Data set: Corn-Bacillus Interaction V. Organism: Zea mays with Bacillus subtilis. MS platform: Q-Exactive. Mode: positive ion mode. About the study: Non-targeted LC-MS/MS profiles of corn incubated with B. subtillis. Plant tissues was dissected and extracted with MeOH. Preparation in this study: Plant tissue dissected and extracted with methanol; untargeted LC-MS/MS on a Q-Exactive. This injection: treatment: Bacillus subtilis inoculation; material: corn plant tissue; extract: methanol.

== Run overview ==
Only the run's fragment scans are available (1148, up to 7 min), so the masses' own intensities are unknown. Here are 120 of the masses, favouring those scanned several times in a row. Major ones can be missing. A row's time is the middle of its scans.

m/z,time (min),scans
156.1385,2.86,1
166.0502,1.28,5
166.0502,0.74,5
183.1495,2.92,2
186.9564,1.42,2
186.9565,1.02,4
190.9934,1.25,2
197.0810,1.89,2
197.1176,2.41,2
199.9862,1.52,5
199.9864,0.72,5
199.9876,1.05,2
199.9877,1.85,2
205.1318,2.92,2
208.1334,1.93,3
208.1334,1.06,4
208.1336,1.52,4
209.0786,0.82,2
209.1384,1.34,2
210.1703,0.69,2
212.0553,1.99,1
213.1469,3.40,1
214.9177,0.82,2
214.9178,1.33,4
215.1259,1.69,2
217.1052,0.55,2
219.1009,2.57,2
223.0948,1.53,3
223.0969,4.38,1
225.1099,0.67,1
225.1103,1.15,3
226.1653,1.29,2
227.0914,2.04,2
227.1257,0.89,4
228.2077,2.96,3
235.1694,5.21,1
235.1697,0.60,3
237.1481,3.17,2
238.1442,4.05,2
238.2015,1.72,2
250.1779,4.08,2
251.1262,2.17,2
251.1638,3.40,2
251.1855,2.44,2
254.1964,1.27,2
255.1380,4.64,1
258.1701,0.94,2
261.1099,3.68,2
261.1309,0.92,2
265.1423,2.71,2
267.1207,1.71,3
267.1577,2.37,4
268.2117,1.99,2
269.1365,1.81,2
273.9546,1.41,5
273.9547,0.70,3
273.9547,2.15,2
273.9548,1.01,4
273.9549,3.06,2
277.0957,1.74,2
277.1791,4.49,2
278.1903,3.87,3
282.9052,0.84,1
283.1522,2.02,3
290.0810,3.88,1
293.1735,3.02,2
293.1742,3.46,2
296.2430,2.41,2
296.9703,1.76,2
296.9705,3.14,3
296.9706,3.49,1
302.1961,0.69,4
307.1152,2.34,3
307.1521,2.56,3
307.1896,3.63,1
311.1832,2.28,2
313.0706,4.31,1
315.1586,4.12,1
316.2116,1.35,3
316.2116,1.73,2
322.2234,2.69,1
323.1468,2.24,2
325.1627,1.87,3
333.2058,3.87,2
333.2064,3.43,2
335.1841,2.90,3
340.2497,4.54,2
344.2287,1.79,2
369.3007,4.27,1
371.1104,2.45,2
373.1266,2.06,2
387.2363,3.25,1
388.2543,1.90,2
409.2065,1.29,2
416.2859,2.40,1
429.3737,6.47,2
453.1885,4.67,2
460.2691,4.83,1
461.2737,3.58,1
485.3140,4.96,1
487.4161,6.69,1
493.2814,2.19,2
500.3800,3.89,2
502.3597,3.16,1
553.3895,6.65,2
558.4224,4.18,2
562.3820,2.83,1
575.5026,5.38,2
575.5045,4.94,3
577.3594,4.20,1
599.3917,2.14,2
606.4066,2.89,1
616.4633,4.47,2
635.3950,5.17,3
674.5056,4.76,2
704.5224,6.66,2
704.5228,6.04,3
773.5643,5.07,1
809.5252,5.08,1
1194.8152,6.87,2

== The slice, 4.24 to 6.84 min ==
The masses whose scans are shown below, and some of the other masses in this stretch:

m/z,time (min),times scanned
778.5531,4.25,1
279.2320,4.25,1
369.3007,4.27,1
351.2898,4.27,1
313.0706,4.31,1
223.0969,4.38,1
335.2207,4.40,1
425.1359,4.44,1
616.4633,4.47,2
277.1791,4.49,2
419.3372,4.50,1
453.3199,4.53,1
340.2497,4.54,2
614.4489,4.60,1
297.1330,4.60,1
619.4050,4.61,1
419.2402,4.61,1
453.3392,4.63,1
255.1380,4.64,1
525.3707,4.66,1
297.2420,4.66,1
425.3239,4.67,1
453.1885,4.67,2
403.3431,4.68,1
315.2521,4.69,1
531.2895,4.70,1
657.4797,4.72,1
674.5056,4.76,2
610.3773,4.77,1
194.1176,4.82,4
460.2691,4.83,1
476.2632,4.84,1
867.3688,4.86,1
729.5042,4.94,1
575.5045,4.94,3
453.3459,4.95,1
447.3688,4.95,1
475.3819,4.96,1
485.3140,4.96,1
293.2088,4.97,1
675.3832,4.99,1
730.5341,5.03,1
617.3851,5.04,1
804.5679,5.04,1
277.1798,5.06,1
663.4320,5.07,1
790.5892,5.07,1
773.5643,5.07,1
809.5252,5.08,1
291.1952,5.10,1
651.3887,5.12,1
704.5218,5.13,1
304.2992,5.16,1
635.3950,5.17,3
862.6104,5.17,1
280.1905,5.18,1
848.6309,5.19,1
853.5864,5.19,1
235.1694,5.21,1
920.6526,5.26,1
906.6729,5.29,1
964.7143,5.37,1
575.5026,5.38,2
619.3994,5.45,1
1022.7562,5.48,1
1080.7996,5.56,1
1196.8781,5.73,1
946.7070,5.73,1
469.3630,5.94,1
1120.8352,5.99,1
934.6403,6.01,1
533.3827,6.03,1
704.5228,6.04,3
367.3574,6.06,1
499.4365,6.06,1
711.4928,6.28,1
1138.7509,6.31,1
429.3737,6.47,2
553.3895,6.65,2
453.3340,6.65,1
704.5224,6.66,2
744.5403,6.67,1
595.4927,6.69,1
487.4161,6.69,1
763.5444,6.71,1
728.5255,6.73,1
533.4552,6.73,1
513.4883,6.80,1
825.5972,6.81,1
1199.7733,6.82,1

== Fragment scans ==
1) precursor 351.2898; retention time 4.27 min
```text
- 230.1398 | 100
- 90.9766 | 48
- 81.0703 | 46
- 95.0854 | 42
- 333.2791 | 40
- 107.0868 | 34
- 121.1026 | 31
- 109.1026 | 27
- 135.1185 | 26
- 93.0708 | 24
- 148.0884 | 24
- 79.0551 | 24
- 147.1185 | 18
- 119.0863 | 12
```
Ion formula C22H39O3+; adduct and structure open. A better scan would help confirm this.

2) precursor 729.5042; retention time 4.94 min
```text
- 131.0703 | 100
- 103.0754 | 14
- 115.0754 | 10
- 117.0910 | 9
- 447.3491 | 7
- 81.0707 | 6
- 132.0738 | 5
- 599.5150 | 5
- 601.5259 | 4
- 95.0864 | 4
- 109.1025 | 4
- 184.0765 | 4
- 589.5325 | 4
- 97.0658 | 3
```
C36H73O14+; most likely C36H72O14 as [M+H]+. No structure assigned. A better scan would help confirm this.
Candidates for C36H72O14 [M+H]+, with the chance of each:
CC(O)COC(C)COC(C)COC(C)COC(C)COC(C)COC(C)COC(C)COC(C)COC(C)COC(C)COCCC(=O)O (6%)
CC(O)COC(C)COC(C)COC(C)COC(C)COC(C)COC(C)COC(C)COC(C)COC(C)COC(C)COC(C)C(=O)O (in silico) (4%)
none of these (90%)
Fragment ions:
81.0707: C6H9+
95.0864: C7H11+
103.0754: C5H11O2+
115.0754: C6H11O2+
117.0910: C6H13O2+
131.0703: C6H11O3+

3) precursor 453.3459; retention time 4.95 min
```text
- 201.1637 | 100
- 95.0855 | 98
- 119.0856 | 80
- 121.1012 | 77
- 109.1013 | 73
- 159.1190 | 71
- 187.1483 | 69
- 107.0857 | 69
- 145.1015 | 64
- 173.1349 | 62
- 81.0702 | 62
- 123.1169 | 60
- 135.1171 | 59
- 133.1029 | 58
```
Low-mass fragments fit 145.1015 C11H13+, 135.1171 C10H15+, 123.1169 C9H15+, 121.1012 C9H13+, 119.0856 C9H11+, 109.1013 C8H13+, 107.0857 C8H11+, 95.0855 C7H11+, 81.0702 C6H9+.

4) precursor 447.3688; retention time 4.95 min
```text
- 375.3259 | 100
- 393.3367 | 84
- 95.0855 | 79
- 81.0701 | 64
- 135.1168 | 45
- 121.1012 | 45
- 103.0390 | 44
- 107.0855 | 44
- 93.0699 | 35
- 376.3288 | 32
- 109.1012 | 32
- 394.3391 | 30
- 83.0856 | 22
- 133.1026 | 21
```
C25H51O6+; most likely C25H50O6 as [M+H]+. No structure assigned.
Fragment ions:
81.0701: C6H9+
83.0856: C6H11+
93.0699: C7H9+
95.0855: C7H11+
103.0390: C4H7O3+
107.0855: C8H11+
109.1012: C8H13+
121.1012: C9H13+
135.1168: C10H15+
375.3259: C25H43O2+
393.3367: C25H45O3+ loss of 3 H2O

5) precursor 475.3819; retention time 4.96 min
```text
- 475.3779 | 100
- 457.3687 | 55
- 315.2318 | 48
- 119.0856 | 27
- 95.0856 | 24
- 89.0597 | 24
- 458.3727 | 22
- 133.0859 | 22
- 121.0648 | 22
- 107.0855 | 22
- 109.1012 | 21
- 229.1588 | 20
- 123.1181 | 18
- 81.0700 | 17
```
Low-mass fragments fit 133.0859 C6H13O3+, 121.0648 C8H9O+, 119.0856 C9H11+, 109.1012 C8H13+, 107.0855 C8H11+, 95.0856 C7H11+, 89.0597 C4H9O2+, 81.0700 C6H9+. Commonly read as 133.0859 (polyethylene glycol unit), 89.0597 (polyethylene glycol unit), though other structures fit.

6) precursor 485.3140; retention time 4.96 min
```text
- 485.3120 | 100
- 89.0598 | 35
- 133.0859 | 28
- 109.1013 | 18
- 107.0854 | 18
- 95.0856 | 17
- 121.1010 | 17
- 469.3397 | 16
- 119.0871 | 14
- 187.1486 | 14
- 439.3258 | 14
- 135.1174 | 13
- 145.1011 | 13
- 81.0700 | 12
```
Low-mass fragments fit 145.1011 C11H13+, 135.1174 C10H15+, 133.0859 C6H13O3+, 121.1010 C9H13+, 109.1013 C8H13+, 107.0854 C8H11+, 95.0856 C7H11+, 89.0598 C4H9O2+, 81.0700 C6H9+. Commonly read as 133.0859 (polyethylene glycol unit), 89.0598 (polyethylene glycol unit), though other structures fit.

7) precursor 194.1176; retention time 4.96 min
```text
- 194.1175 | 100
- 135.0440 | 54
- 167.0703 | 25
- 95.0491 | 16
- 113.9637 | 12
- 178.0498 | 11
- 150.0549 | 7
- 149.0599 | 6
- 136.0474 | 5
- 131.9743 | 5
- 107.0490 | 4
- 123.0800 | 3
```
C11H16NO2+; most likely C11H15NO2 as [M+H]+. No structure assigned.
Fragment ions:
95.0491: C6H7O+ loss of C5H9NO
107.0490: C7H7O+ loss of C4H9NO
123.0800: C8H11O+ loss of C3H5NO
135.0440: C8H7O2+ loss of C3H9N
149.0599: C9H9O2+ loss of C2H7N
150.0549: C8H8NO2+ loss of C3H8
194.1175: C11H16NO2+ precursor

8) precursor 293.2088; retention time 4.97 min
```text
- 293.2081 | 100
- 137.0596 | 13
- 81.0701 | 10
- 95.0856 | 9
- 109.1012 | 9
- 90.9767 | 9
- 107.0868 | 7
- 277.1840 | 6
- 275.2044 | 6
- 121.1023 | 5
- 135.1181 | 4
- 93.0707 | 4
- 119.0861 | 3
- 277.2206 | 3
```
Low-mass fragments fit 109.1012 C8H13+, 95.0856 C7H11+, 81.0701 C6H9+.

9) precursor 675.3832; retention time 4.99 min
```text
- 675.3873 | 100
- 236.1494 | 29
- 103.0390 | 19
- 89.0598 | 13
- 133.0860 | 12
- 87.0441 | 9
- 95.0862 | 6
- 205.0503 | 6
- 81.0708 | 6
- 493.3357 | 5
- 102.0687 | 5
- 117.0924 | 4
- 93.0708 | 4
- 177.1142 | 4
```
Low-mass fragments fit 133.0860 C6H13O3+, 103.0390 C4H7O3+, 95.0862 C7H11+, 89.0598 C4H9O2+, 87.0441 C4H7O2+. Commonly read as 133.0860 (polyethylene glycol unit), 89.0598 (polyethylene glycol unit), though other structures fit.

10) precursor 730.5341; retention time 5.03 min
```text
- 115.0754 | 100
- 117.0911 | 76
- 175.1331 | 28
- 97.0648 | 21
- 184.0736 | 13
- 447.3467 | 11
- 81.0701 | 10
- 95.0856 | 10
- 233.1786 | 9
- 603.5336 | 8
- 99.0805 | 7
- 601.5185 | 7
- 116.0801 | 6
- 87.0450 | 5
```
C36H76NO13+; most likely C36H72O13 as [M+NH4]+. No structure assigned.
Candidates for C36H72O13 [M+NH4]+, with the chance of each:
CC(O)COC(C)COC(C)COC(C)COC(C)COC(C)COC(C)COC(C)COC(C)COC(C)COC(C)COCC1CO1 (in silico) (11%)
none of these (89%)
Fragment ions:
81.0701: C6H9+
87.0450: C4H7O2+
95.0856: C7H11+
97.0648: C6H9O+
99.0805: C6H11O+
115.0754: C6H11O2+
117.0911: C6H13O2+
175.1331: C9H19O3+

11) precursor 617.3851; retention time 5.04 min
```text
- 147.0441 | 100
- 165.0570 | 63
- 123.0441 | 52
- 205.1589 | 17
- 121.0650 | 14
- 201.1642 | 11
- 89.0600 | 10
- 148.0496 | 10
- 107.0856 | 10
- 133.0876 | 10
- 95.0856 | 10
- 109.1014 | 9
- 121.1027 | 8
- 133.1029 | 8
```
Tentative composition C39H53O6+.
Fragment ions:
95.0856: C7H11+
107.0856: C8H11+
109.1014: C8H13+
121.0650: C8H9O+
123.0441: C7H7O2+
147.0441: C9H7O2+
201.1642: C15H21+
205.1589: C14H21O+

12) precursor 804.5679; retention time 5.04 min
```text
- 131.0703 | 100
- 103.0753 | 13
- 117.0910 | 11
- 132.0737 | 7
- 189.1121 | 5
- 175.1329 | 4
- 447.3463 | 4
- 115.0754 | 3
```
C39H82NO15+; most likely C39H78O15 as [M+NH4]+. No structure assigned.
Candidates for C39H78O15 [M+NH4]+, with the chance of each:
CC(O)COC(C)COC(C)COC(C)COC(C)COC(C)COC(C)COC(C)COC(C)COC(C)COC(C)COC(C)COC(C)C(=O)O (in silico) (7%)
CC(O)COC(C)COC(C)COC(C)COC(C)COC(C)COC(C)COC(C)COC(C)COC(C)COC(C)COC(C)COCCC(=O)O (6%)
none of these (87%)
Fragment ions:
103.0753: C5H11O2+
117.0910: C6H13O2+
131.0703: C6H11O3+
175.1329: C9H19O3+
189.1121: C9H17O4+

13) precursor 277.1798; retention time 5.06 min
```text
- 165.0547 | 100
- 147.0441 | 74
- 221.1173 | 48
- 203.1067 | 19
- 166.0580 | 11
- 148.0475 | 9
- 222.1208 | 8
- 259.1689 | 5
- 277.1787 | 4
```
Tentatively 3,5-Di-tert-butyl-4-hydroxycinnamic acid, (E)-, CC(C)(C)c1cc(C=CC(=O)O)cc(C(C)(C)C)c1O (C17H24O3, [M+H]+). Likely class: Cinnamic acids and derivatives.
Candidates for C17H24O3 [M+H]+, with the chance of each:
3,5-Di-tert-butyl-4-hydroxycinnamic acid, (E)-, CC(C)(C)c1cc(C=CC(=O)O)cc(C(C)(C)C)c1O (69%)
6,8-ditert-butyl-2-hydroxy-2,3-dihydrochromen-4-one, CC(C)(C)c1cc2c(c(C(C)(C)C)c1)OC(O)CC2=O (4%)
none of these (27%)
Fragment ions:
147.0441: C9H7O2+
165.0547: C9H9O3+
203.1067: C13H15O2+ loss of C4H10O
221.1173: C13H17O3+ loss of C4H8
259.1689: C17H23O2+ loss of H2O
277.1787: C17H25O3+ precursor

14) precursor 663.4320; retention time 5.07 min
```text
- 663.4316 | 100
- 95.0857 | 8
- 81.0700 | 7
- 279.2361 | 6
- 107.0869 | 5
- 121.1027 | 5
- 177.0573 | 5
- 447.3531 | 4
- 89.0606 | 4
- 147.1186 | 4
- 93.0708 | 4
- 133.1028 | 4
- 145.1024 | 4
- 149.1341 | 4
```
Tentative composition C32H64NaO12+. This ion alone may not settle the call.

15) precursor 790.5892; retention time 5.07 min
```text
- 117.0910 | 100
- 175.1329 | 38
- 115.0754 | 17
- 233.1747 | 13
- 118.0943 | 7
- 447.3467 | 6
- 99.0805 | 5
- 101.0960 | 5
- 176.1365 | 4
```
Likely CC(O)COC(C)COC(C)COC(C)COC(C)COC(C)COC(C)COC(C)COC(C)COC(C)COC(C)COC(C)COC(C)CO (C39H80O14, [M+NH4]+). Likely class: Organooxygen compounds.
Candidates for C39H80O14 [M+NH4]+, with the chance of each:
CC(O)COC(C)COC(C)COC(C)COC(C)COC(C)COC(C)COC(C)COC(C)COC(C)COC(C)COC(C)COC(C)CO (76%)
none of these (24%)
Fragment ions:
99.0805: C6H11O+
101.0960: C6H13O+
115.0754: C6H11O2+
117.0910: C6H13O2+
175.1329: C9H19O3+
233.1747: C12H25O4+

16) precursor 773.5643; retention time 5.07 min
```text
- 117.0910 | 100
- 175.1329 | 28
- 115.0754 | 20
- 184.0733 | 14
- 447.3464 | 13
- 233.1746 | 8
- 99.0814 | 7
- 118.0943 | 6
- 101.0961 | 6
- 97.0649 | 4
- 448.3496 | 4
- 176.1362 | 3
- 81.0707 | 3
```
Comes out with scan 15, and together they fit one molecule, C39H80O14, as [M+NH4]+ there and [M+H]+ here. Tentatively CC(O)COC(C)COC(C)COC(C)COC(C)COC(C)COC(C)COC(C)COC(C)COC(C)COC(C)COC(C)COC(C)CO (C39H80O14, [M+H]+). Likely class: Organooxygen compounds.
Candidates for C39H80O14 [M+H]+, with the chance of each:
CC(O)COC(C)COC(C)COC(C)COC(C)COC(C)COC(C)COC(C)COC(C)COC(C)COC(C)COC(C)COC(C)CO (64%)
none of these (36%)
Fragment ions:
97.0649: C6H9O+
99.0814: C6H11O+
101.0961: C6H13O+
115.0754: C6H11O2+
117.0910: C6H13O2+
175.1329: C9H19O3+
233.1746: C12H25O4+

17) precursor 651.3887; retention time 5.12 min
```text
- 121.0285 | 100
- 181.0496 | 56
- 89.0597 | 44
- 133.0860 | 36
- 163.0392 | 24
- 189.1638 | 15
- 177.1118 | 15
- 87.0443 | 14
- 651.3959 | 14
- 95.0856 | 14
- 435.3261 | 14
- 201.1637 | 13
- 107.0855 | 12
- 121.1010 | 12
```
Low-mass fragments fit 133.0860 C6H13O3+, 121.1010 C9H13+, 107.0855 C8H11+, 95.0856 C7H11+, 89.0597 C4H9O2+, 87.0443 C4H7O2+. Commonly read as 133.0860 (polyethylene glycol unit), 89.0597 (polyethylene glycol unit), though other structures fit. Ranked ion formulas (unconfirmed): C39H55O8+, score 0.24.

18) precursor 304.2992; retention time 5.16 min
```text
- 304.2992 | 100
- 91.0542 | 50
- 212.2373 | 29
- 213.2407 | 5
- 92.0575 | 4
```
[M]+ of C21H38N; probably Benzododecinium, CCCCCCCCCCCC[N+](C)(C)Cc1ccccc1 or a near isomer. Likely class: Benzene and substituted derivatives.
Fragment ions:
91.0542: C7H7+
212.2373: C14H30N+ loss of C7H8
304.2992: C21H38N+ precursor

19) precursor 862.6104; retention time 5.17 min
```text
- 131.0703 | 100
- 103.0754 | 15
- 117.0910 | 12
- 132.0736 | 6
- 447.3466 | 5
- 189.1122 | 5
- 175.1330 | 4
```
Tentative composition C42H88NO16+.
Candidates for C42H84O16 [M+NH4]+, with the chance of each:
CC(O)COC(C)COC(C)COC(C)COC(C)COC(C)COC(C)COC(C)COC(C)COC(C)COC(C)COC(C)COC(C)COC(C)C(=O)O (in silico) (8%)
CC(O)COC(C)COC(C)COC(C)COC(C)COC(C)COC(C)COC(C)COC(C)COC(C)COC(C)COC(C)COC(C)COCCC(=O)O (5%)
none of these (87%)
Fragment ions:
103.0754: C5H11O2+
117.0910: C6H13O2+
131.0703: C6H11O3+
175.1330: C9H19O3+
189.1122: C9H17O4+
447.3466: C28H47O4+

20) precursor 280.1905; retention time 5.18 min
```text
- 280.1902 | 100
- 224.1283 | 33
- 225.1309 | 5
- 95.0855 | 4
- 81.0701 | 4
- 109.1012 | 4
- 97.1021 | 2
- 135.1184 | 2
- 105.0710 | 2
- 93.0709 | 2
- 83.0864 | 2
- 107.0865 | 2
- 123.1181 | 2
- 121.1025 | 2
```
Ion formula C16H26NO3+; adduct and structure open. A better scan would help confirm this.
Fragment ions:
81.0701: C6H9+
83.0864: C6H11+
93.0709: C7H9+
95.0855: C7H11+
97.1021: C7H13+
107.0865: C8H11+
109.1012: C8H13+
224.1283: C12H18NO3+ loss of C4H8
280.1902: C16H26NO3+ precursor

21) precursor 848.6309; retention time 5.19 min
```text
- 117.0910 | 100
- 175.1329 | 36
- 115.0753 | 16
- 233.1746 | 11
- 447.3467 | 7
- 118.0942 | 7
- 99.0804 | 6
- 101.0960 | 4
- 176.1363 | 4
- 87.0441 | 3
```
Likely CC(O)COC(C)COC(C)COC(C)COC(C)COC(C)COC(C)COC(C)COC(C)COC(C)COC(C)COC(C)COC(C)COC(C)CO (C42H86O15, [M+NH4]+). Likely class: Organooxygen compounds.
Candidates for C42H86O15 [M+NH4]+, with the chance of each:
CC(O)COC(C)COC(C)COC(C)COC(C)COC(C)COC(C)COC(C)COC(C)COC(C)COC(C)COC(C)COC(C)COC(C)CO (78%)
none of these (22%)
Fragment ions:
99.0804: C6H11O+
101.0960: C6H13O+
115.0753: C6H11O2+
117.0910: C6H13O2+
175.1329: C9H19O3+
233.1746: C12H25O4+
447.3467: C28H47O4+

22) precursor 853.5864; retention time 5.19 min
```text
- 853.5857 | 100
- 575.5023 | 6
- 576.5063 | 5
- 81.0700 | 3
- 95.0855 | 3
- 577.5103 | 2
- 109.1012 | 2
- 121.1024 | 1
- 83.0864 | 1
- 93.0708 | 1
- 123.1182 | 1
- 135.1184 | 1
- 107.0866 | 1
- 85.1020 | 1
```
Elutes with scan 21, and the two masses fit one molecule, C42H86O15, as [M+NH4]+ there and [M+Na]+ here. So this ion is probably C42H86NaO15+.
Fragment ions:
81.0700: C6H9+
83.0864: C6H11+
85.1020: C6H13+
93.0708: C7H9+
95.0855: C7H11+
109.1012: C8H13+
853.5857: C42H86NaO15+ precursor

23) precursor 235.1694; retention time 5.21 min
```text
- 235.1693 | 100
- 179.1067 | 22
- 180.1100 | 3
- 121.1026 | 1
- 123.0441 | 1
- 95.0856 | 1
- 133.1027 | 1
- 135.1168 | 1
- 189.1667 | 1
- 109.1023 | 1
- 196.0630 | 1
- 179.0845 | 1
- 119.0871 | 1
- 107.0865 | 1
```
C15H23O2+; most likely C15H22O2 as [M+H]+. No structure assigned. A better scan would help confirm this.
Candidates for C15H22O2 [M+H]+, with the chance of each:
3,5-Ditert-butyl-4-hydroxybenzaldehyde, CC(C)(C)c1cc(C=O)cc(C(C)(C)C)c1O (40%)
3,5-Di-tert-butylsalicylaldehyde, CC(C)(C)c1cc(C=O)c(O)c(C(C)(C)C)c1 (9%)
Valerenic acid, CC(=CC1CCC(C)C2CCC(C)=C12)C(=O)O (9%)
3,5-Di-tert-butylbenzoic acid, CC(C)(C)c1cc(C(=O)O)cc(C(C)(C)C)c1 (3%)
none of these (39%)
Fragment ions:
95.0856: C7H11+
123.0441: C7H7O2+
179.1067: C11H15O2+ loss of C4H8
235.1693: C15H23O2+ precursor

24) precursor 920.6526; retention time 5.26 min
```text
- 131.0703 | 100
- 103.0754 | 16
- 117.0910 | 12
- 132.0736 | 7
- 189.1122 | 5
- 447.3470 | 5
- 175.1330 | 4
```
Tentative composition C45H94NO17+.
Candidates for C45H90O17 [M+NH4]+, with the chance of each:
CC(O)COC(C)COC(C)COC(C)COC(C)COC(C)COC(C)COC(C)COC(C)COC(C)COC(C)COC(C)COC(C)COC(C)COC(C)C(=O)O (in silico) (12%)
CC(O)COC(C)COC(C)COC(C)COC(C)COC(C)COC(C)COC(C)COC(C)COC(C)COC(C)COC(C)COC(C)COC(C)COCCC(=O)O (5%)
none of these (83%)
Fragment ions:
103.0754: C5H11O2+
117.0910: C6H13O2+
131.0703: C6H11O3+
175.1330: C9H19O3+
189.1122: C9H17O4+
447.3470: C28H47O4+

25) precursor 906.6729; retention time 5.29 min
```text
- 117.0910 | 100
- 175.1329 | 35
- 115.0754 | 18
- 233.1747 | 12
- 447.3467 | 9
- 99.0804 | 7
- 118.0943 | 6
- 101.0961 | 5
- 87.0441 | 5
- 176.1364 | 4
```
Likely CC(O)COC(C)COC(C)COC(C)COC(C)COC(C)COC(C)COC(C)COC(C)COC(C)COC(C)COC(C)COC(C)COC(C)COC(C)CO (C45H92O16, [M+NH4]+). Likely class: Organooxygen compounds.
Candidates for C45H92O16 [M+NH4]+, with the chance of each:
CC(O)COC(C)COC(C)COC(C)COC(C)COC(C)COC(C)COC(C)COC(C)COC(C)COC(C)COC(C)COC(C)COC(C)COC(C)CO (77%)
none of these (23%)
Fragment ions:
87.0441: C4H7O2+
99.0804: C6H11O+
101.0961: C6H13O+
115.0754: C6H11O2+
117.0910: C6H13O2+
175.1329: C9H19O3+
233.1747: C12H25O4+
447.3467: C28H47O4+

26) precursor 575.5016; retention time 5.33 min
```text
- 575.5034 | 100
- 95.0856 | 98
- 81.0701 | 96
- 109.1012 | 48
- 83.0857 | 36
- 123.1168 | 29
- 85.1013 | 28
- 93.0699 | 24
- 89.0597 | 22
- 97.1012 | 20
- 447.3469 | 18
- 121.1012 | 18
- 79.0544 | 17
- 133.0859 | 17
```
Tentative composition C37H67O4+. The call may need more than this one scan.
Fragment ions:
79.0544: C6H7+
81.0701: C6H9+
83.0857: C6H11+
85.1013: C6H13+
93.0699: C7H9+
95.0856: C7H11+
97.1012: C7H13+
109.1012: C8H13+
121.1012: C9H13+
123.1168: C9H15+
447.3469: C28H47O4+
575.5034: C37H67O4+ precursor

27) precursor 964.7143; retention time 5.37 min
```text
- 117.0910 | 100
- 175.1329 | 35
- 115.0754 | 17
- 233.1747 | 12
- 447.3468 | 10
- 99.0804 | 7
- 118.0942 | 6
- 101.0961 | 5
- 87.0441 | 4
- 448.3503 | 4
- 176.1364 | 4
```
Tentatively CC(O)COC(C)COC(C)COC(C)COC(C)COC(C)COC(C)COC(C)COC(C)COC(C)COC(C)COC(C)COC(C)COC(C)COC(C)COC(C)CO (C48H98O17, [M+NH4]+). Likely class: Organooxygen compounds.
Candidates for C48H98O17 [M+NH4]+, with the chance of each:
CC(O)COC(C)COC(C)COC(C)COC(C)COC(C)COC(C)COC(C)COC(C)COC(C)COC(C)COC(C)COC(C)COC(C)COC(C)COC(C)CO (68%)
OCCCOCCCOCCCOCCCOCCCOCCCOCCCOCCCOCCCOCCCOCCCOCCCOCCCOCCCOCCCOCCCO (9%)
none of these (23%)
Fragment ions:
87.0441: C4H7O2+
99.0804: C6H11O+
101.0961: C6H13O+
115.0754: C6H11O2+
117.0910: C6H13O2+
175.1329: C9H19O3+
233.1747: C12H25O4+
447.3468: C28H47O4+

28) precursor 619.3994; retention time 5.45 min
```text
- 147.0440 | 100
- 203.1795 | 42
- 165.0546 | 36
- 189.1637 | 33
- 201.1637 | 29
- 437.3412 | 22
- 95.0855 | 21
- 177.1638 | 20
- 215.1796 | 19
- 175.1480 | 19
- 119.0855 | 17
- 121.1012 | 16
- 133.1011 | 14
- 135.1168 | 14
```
Tentatively 3-O-cis-Coumaroylmaslinic acid, CC1(C)CCC2(C(=O)O)CCC3(C)C(=CCC4C5(C)CC(O)C(OC(=O)C=Cc6ccc(O)cc6)C(C)(C)C5CCC43C)C2C1 or a related isomer (C39H54O6, [M+H]+). Likely class: Prenol lipids.
Candidates for C39H54O6 [M+H]+, with the chance of each:
3-O-cis-Coumaroylmaslinic acid, CC1(C)CCC2(C(=O)O)CCC3(C)C(=CCC4C5(C)CC(O)C(OC(=O)C=Cc6ccc(O)cc6)C(C)(C)C5CCC43C)C2C1 (17%)
CC1CCC2(C(=O)O)CCC3(C)C(=CCC4C5(C)CC(O)C(OC(=O)C=Cc6ccc(O)cc6)C(C)(C)C5CCC43C)C2C1C (9%)
none of these (74%)
Fragment ions:
95.0855: C7H11+
119.0855: C9H11+
121.1012: C9H13+
133.1011: C10H13+
135.1168: C10H15+
147.0440: C9H7O2+
165.0546: C9H9O3+
175.1480: C13H19+
177.1638: C13H21+
189.1637: C14H21+
201.1637: C15H21+
203.1795: C15H23+
215.1796: C16H23+
437.3412: C30H45O2+

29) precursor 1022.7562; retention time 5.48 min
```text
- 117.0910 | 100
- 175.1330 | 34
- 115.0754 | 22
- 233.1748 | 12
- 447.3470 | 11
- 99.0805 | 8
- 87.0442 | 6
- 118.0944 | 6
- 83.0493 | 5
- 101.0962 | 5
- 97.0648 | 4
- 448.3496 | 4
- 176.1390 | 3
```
Tentatively CC(O)COC(C)COC(C)COC(C)COC(C)COC(C)COC(C)COC(C)COC(C)COC(C)COC(C)COC(C)COC(C)COC(C)COC(C)COC(C)COC(C)CO (C51H104O18, [M+NH4]+).
Candidates for C51H104O18 [M+NH4]+, with the chance of each:
CC(O)COC(C)COC(C)COC(C)COC(C)COC(C)COC(C)COC(C)COC(C)COC(C)COC(C)COC(C)COC(C)COC(C)COC(C)COC(C)COC(C)CO (60%)
none of these (40%)
Fragment ions:
83.0493: C5H7O+
87.0442: C4H7O2+
97.0648: C6H9O+
99.0805: C6H11O+
101.0962: C6H13O+
115.0754: C6H11O2+
117.0910: C6H13O2+
175.1330: C9H19O3+
233.1748: C12H25O4+
447.3470: C28H47O4+

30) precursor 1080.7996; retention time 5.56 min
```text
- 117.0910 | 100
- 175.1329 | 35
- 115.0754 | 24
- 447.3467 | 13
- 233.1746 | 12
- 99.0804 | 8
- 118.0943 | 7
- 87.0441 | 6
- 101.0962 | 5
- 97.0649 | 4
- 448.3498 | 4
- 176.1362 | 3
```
Tentatively CC(O)COC(C)COC(C)COC(C)COC(C)COC(C)COC(C)COC(C)COC(C)COC(C)COC(C)COC(C)COC(C)COC(C)COC(C)COC(C)COC(C)COC(C)CO (C54H110O19, [M+NH4]+). Likely class: Organooxygen compounds.
Candidates for C54H110O19 [M+NH4]+, with the chance of each:
CC(O)COC(C)COC(C)COC(C)COC(C)COC(C)COC(C)COC(C)COC(C)COC(C)COC(C)COC(C)COC(C)COC(C)COC(C)COC(C)COC(C)COC(C)CO (63%)
none of these (37%)
Fragment ions:
87.0441: C4H7O2+
97.0649: C6H9O+
99.0804: C6H11O+
101.0962: C6H13O+
115.0754: C6H11O2+
117.0910: C6H13O2+
175.1329: C9H19O3+
233.1746: C12H25O4+
447.3467: C28H47O4+

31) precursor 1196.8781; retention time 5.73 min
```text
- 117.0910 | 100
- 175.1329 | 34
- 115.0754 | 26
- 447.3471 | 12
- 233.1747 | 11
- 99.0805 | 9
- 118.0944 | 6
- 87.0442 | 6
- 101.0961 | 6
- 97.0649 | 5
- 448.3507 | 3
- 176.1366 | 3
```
Tentatively CC(O)COC(C)COC(C)COC(C)COC(C)COC(C)COC(C)COC(C)COC(C)COC(C)COC(C)COC(C)COC(C)COC(C)COC(C)COC(C)COC(C)COC(C)COC(C)COC(C)CO (C60H122O21, [M+NH4]+).
Candidates for C60H122O21 [M+NH4]+, with the chance of each:
CC(O)COC(C)COC(C)COC(C)COC(C)COC(C)COC(C)COC(C)COC(C)COC(C)COC(C)COC(C)COC(C)COC(C)COC(C)COC(C)COC(C)COC(C)COC(C)COC(C)CO (66%)
none of these (34%)
Fragment ions:
87.0442: C4H7O2+
97.0649: C6H9O+
99.0805: C6H11O+
101.0961: C6H13O+
115.0754: C6H11O2+
117.0910: C6H13O2+
175.1329: C9H19O3+
233.1747: C12H25O4+
447.3471: C28H47O4+

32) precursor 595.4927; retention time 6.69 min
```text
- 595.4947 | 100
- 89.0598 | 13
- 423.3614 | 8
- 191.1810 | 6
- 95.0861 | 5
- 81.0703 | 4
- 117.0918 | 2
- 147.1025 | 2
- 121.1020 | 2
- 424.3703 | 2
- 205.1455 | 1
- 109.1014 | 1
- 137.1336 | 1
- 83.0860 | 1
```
Low-mass fragments fit 109.1014 C8H13+, 95.0861 C7H11+, 89.0598 C4H9O2+, 83.0860 C6H11+, 81.0703 C6H9+. Commonly read as 89.0598 (polyethylene glycol unit), though other structures fit.

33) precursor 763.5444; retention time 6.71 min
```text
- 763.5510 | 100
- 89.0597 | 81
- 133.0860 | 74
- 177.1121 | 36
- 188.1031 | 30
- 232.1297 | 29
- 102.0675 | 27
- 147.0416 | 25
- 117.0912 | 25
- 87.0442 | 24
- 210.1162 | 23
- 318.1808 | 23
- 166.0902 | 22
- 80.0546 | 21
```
Low-mass fragments fit 133.0860 C6H13O3+, 117.0912 C6H13O2+, 89.0597 C4H9O2+, 87.0442 C4H7O2+. Commonly read as 133.0860 (polyethylene glycol unit), 89.0597 (polyethylene glycol unit), though other structures fit.

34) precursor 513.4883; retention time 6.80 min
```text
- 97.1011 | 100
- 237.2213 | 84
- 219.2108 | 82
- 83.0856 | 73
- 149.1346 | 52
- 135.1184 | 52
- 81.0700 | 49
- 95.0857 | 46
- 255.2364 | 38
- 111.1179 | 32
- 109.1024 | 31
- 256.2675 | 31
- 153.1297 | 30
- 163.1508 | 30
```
Low-mass fragments fit 97.1011 C7H13+, 95.0857 C7H11+, 83.0856 C6H11+, 81.0700 C6H9+. Ranked ion formulas (unconfirmed): C32H65O4+, score 0.23.

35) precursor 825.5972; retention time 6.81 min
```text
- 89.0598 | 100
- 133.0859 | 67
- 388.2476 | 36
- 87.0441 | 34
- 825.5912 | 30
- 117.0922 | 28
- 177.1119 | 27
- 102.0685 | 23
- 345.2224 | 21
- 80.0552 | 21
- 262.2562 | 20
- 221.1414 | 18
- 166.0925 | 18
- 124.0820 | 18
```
Low-mass fragments fit 133.0859 C6H13O3+, 89.0598 C4H9O2+, 87.0441 C4H7O2+. Commonly read as 133.0859 (polyethylene glycol unit), 89.0598 (polyethylene glycol unit), though other structures fit.

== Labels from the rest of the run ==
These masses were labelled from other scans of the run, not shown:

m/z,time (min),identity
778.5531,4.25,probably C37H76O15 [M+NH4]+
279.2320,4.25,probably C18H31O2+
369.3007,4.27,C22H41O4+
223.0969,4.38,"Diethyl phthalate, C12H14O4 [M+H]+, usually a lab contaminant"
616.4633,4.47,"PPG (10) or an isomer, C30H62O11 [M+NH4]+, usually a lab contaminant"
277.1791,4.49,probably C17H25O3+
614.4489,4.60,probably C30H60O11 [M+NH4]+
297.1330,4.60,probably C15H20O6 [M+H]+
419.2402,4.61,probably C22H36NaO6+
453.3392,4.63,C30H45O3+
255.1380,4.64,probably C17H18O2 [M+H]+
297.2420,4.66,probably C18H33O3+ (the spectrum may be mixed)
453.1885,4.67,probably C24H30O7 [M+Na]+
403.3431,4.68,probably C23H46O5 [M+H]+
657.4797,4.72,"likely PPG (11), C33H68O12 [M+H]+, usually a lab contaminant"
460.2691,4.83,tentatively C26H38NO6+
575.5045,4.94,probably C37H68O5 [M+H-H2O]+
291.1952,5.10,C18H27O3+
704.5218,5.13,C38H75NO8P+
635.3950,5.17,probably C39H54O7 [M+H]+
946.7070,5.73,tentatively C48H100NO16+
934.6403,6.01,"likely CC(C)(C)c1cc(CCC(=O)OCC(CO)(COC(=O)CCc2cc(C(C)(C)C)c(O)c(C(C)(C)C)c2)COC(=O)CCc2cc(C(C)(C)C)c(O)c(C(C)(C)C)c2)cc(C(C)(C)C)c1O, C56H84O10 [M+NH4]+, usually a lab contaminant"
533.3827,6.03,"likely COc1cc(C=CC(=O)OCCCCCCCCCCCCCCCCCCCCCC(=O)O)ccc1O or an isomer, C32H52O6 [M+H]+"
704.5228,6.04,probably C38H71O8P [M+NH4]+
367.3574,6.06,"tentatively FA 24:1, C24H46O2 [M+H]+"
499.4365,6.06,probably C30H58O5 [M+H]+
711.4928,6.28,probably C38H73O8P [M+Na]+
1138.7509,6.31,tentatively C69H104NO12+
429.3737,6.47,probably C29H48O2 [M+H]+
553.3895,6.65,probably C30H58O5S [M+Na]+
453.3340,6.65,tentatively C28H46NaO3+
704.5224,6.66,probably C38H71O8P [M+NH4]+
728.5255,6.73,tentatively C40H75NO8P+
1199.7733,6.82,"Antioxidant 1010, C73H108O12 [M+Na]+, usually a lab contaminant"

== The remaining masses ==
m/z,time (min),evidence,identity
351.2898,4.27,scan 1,probably C22H39O3+
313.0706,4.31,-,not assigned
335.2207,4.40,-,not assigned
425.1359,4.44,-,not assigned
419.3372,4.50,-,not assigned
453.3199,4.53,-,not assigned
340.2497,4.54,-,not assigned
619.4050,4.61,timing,probably [M+Na]+ of the molecule that gives 614.4489 (C30H60O11)
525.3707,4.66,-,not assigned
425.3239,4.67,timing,probably [M+Na]+ of the molecule that gives 403.3431 (C23H46O5)
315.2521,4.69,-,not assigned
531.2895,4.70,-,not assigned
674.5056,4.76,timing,"probably [M+NH4]+ of the molecule that gives 657.4797 (likely PPG (11)), usually a lab contaminant"
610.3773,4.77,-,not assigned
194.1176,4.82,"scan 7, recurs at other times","probably C11H15NO2 [M+H]+ (perhaps background, or a peak's tail)"
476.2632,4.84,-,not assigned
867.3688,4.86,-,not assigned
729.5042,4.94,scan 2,probably C36H72O14 [M+H]+
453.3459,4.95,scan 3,not assigned
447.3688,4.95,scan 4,probably C25H50O6 [M+H]+
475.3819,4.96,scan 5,not assigned
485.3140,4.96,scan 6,not assigned
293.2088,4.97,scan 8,not assigned
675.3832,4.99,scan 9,not assigned
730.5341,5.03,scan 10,probably C36H72O13 [M+NH4]+
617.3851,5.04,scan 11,tentatively C39H53O6+
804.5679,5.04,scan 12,probably C39H78O15 [M+NH4]+
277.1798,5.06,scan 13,"tentatively 3,5-Di-tert-butyl-4-hydroxycinnamic acid, (E)-, C17H24O3 [M+H]+, usually a lab contaminant"
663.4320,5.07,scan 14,tentatively C32H64NaO12+
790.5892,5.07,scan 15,"likely CC(O)COC(C)COC(C)COC(C)COC(C)COC(C)COC(C)COC(C)COC(C)COC(C)COC(C)COC(C)COC(C)CO, C39H80O14 [M+NH4]+, usually a lab contaminant"
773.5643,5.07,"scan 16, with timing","probably [M+H]+ of the molecule that gives 790.5892 (C39H80O14), usually a lab contaminant"
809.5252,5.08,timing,probably [M+Na]+ of the molecule that gives 804.5679 (C39H78O15)
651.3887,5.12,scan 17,not assigned
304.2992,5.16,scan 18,"likely Benzododecinium or an isomer, C21H38N [M]+, usually a lab contaminant"
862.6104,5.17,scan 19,tentatively C42H88NO16+
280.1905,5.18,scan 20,probably C16H26NO3+
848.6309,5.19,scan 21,"likely CC(O)COC(C)COC(C)COC(C)COC(C)COC(C)COC(C)COC(C)COC(C)COC(C)COC(C)COC(C)COC(C)COC(C)CO, C42H86O15 [M+NH4]+, usually a lab contaminant"
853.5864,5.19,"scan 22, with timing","probably [M+Na]+ of the molecule that gives 848.6309 (C42H86O15), usually a lab contaminant"
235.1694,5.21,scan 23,probably C15H22O2 [M+H]+
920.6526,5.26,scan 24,tentatively C45H94NO17+
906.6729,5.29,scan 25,"likely CC(O)COC(C)COC(C)COC(C)COC(C)COC(C)COC(C)COC(C)COC(C)COC(C)COC(C)COC(C)COC(C)COC(C)COC(C)CO, C45H92O16 [M+NH4]+, usually a lab contaminant"
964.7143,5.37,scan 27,"tentatively CC(O)COC(C)COC(C)COC(C)COC(C)COC(C)COC(C)COC(C)COC(C)COC(C)COC(C)COC(C)COC(C)COC(C)COC(C)COC(C)CO, C48H98O17 [M+NH4]+, usually a lab contaminant"
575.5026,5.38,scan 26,tentatively C37H67O4+
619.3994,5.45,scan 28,"tentatively 3-O-cis-Coumaroylmaslinic acid or an isomer, C39H54O6 [M+H]+"
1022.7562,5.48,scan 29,"tentatively CC(O)COC(C)COC(C)COC(C)COC(C)COC(C)COC(C)COC(C)COC(C)COC(C)COC(C)COC(C)COC(C)COC(C)COC(C)COC(C)COC(C)CO, C51H104O18 [M+NH4]+, usually a lab contaminant"
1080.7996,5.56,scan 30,"tentatively CC(O)COC(C)COC(C)COC(C)COC(C)COC(C)COC(C)COC(C)COC(C)COC(C)COC(C)COC(C)COC(C)COC(C)COC(C)COC(C)COC(C)COC(C)CO, C54H110O19 [M+NH4]+, usually a lab contaminant"
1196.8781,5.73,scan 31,"tentatively CC(O)COC(C)COC(C)COC(C)COC(C)COC(C)COC(C)COC(C)COC(C)COC(C)COC(C)COC(C)COC(C)COC(C)COC(C)COC(C)COC(C)COC(C)COC(C)COC(C)CO, C60H122O21 [M+NH4]+, usually a lab contaminant"
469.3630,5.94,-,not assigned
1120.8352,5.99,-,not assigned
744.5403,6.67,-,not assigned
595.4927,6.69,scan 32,not assigned
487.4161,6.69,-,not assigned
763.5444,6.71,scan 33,not assigned
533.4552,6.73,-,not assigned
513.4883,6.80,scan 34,not assigned
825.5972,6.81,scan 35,not assigned

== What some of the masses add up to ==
- At 4.60 min, 2 masses probably come from one molecule, C30H60O11: 614.4489 [M+NH4]+ and 619.4050 [M+Na]+.
- At 4.68 min, 2 masses probably come from one molecule, C23H46O5: 403.3431 [M+H]+ and 425.3239 [M+Na]+.
- At 4.72 min, 2 masses probably come from one molecule, likely PPG (11) (C33H68O12), usually a lab contaminant: 657.4797 [M+H]+ and 674.5056 [M+NH4]+.
- At 5.04 min, 2 masses probably come from one molecule, C39H78O15: 804.5679 [M+NH4]+ and 809.5252 [M+Na]+.
- At 5.07 min, 2 masses probably come from one molecule, likely CC(O)COC(C)COC(C)COC(C)COC(C)COC(C)COC(C)COC(C)COC(C)COC(C)COC(C)COC(C)COC(C)CO (C39H80O14), usually a lab contaminant: 790.5892 [M+NH4]+ and 773.5643 [M+H]+.
- At 5.19 min, 2 masses probably come from one molecule, likely CC(O)COC(C)COC(C)COC(C)COC(C)COC(C)COC(C)COC(C)COC(C)COC(C)COC(C)COC(C)COC(C)COC(C)CO (C42H86O15), usually a lab contaminant: 848.6309 [M+NH4]+ and 853.5864 [M+Na]+.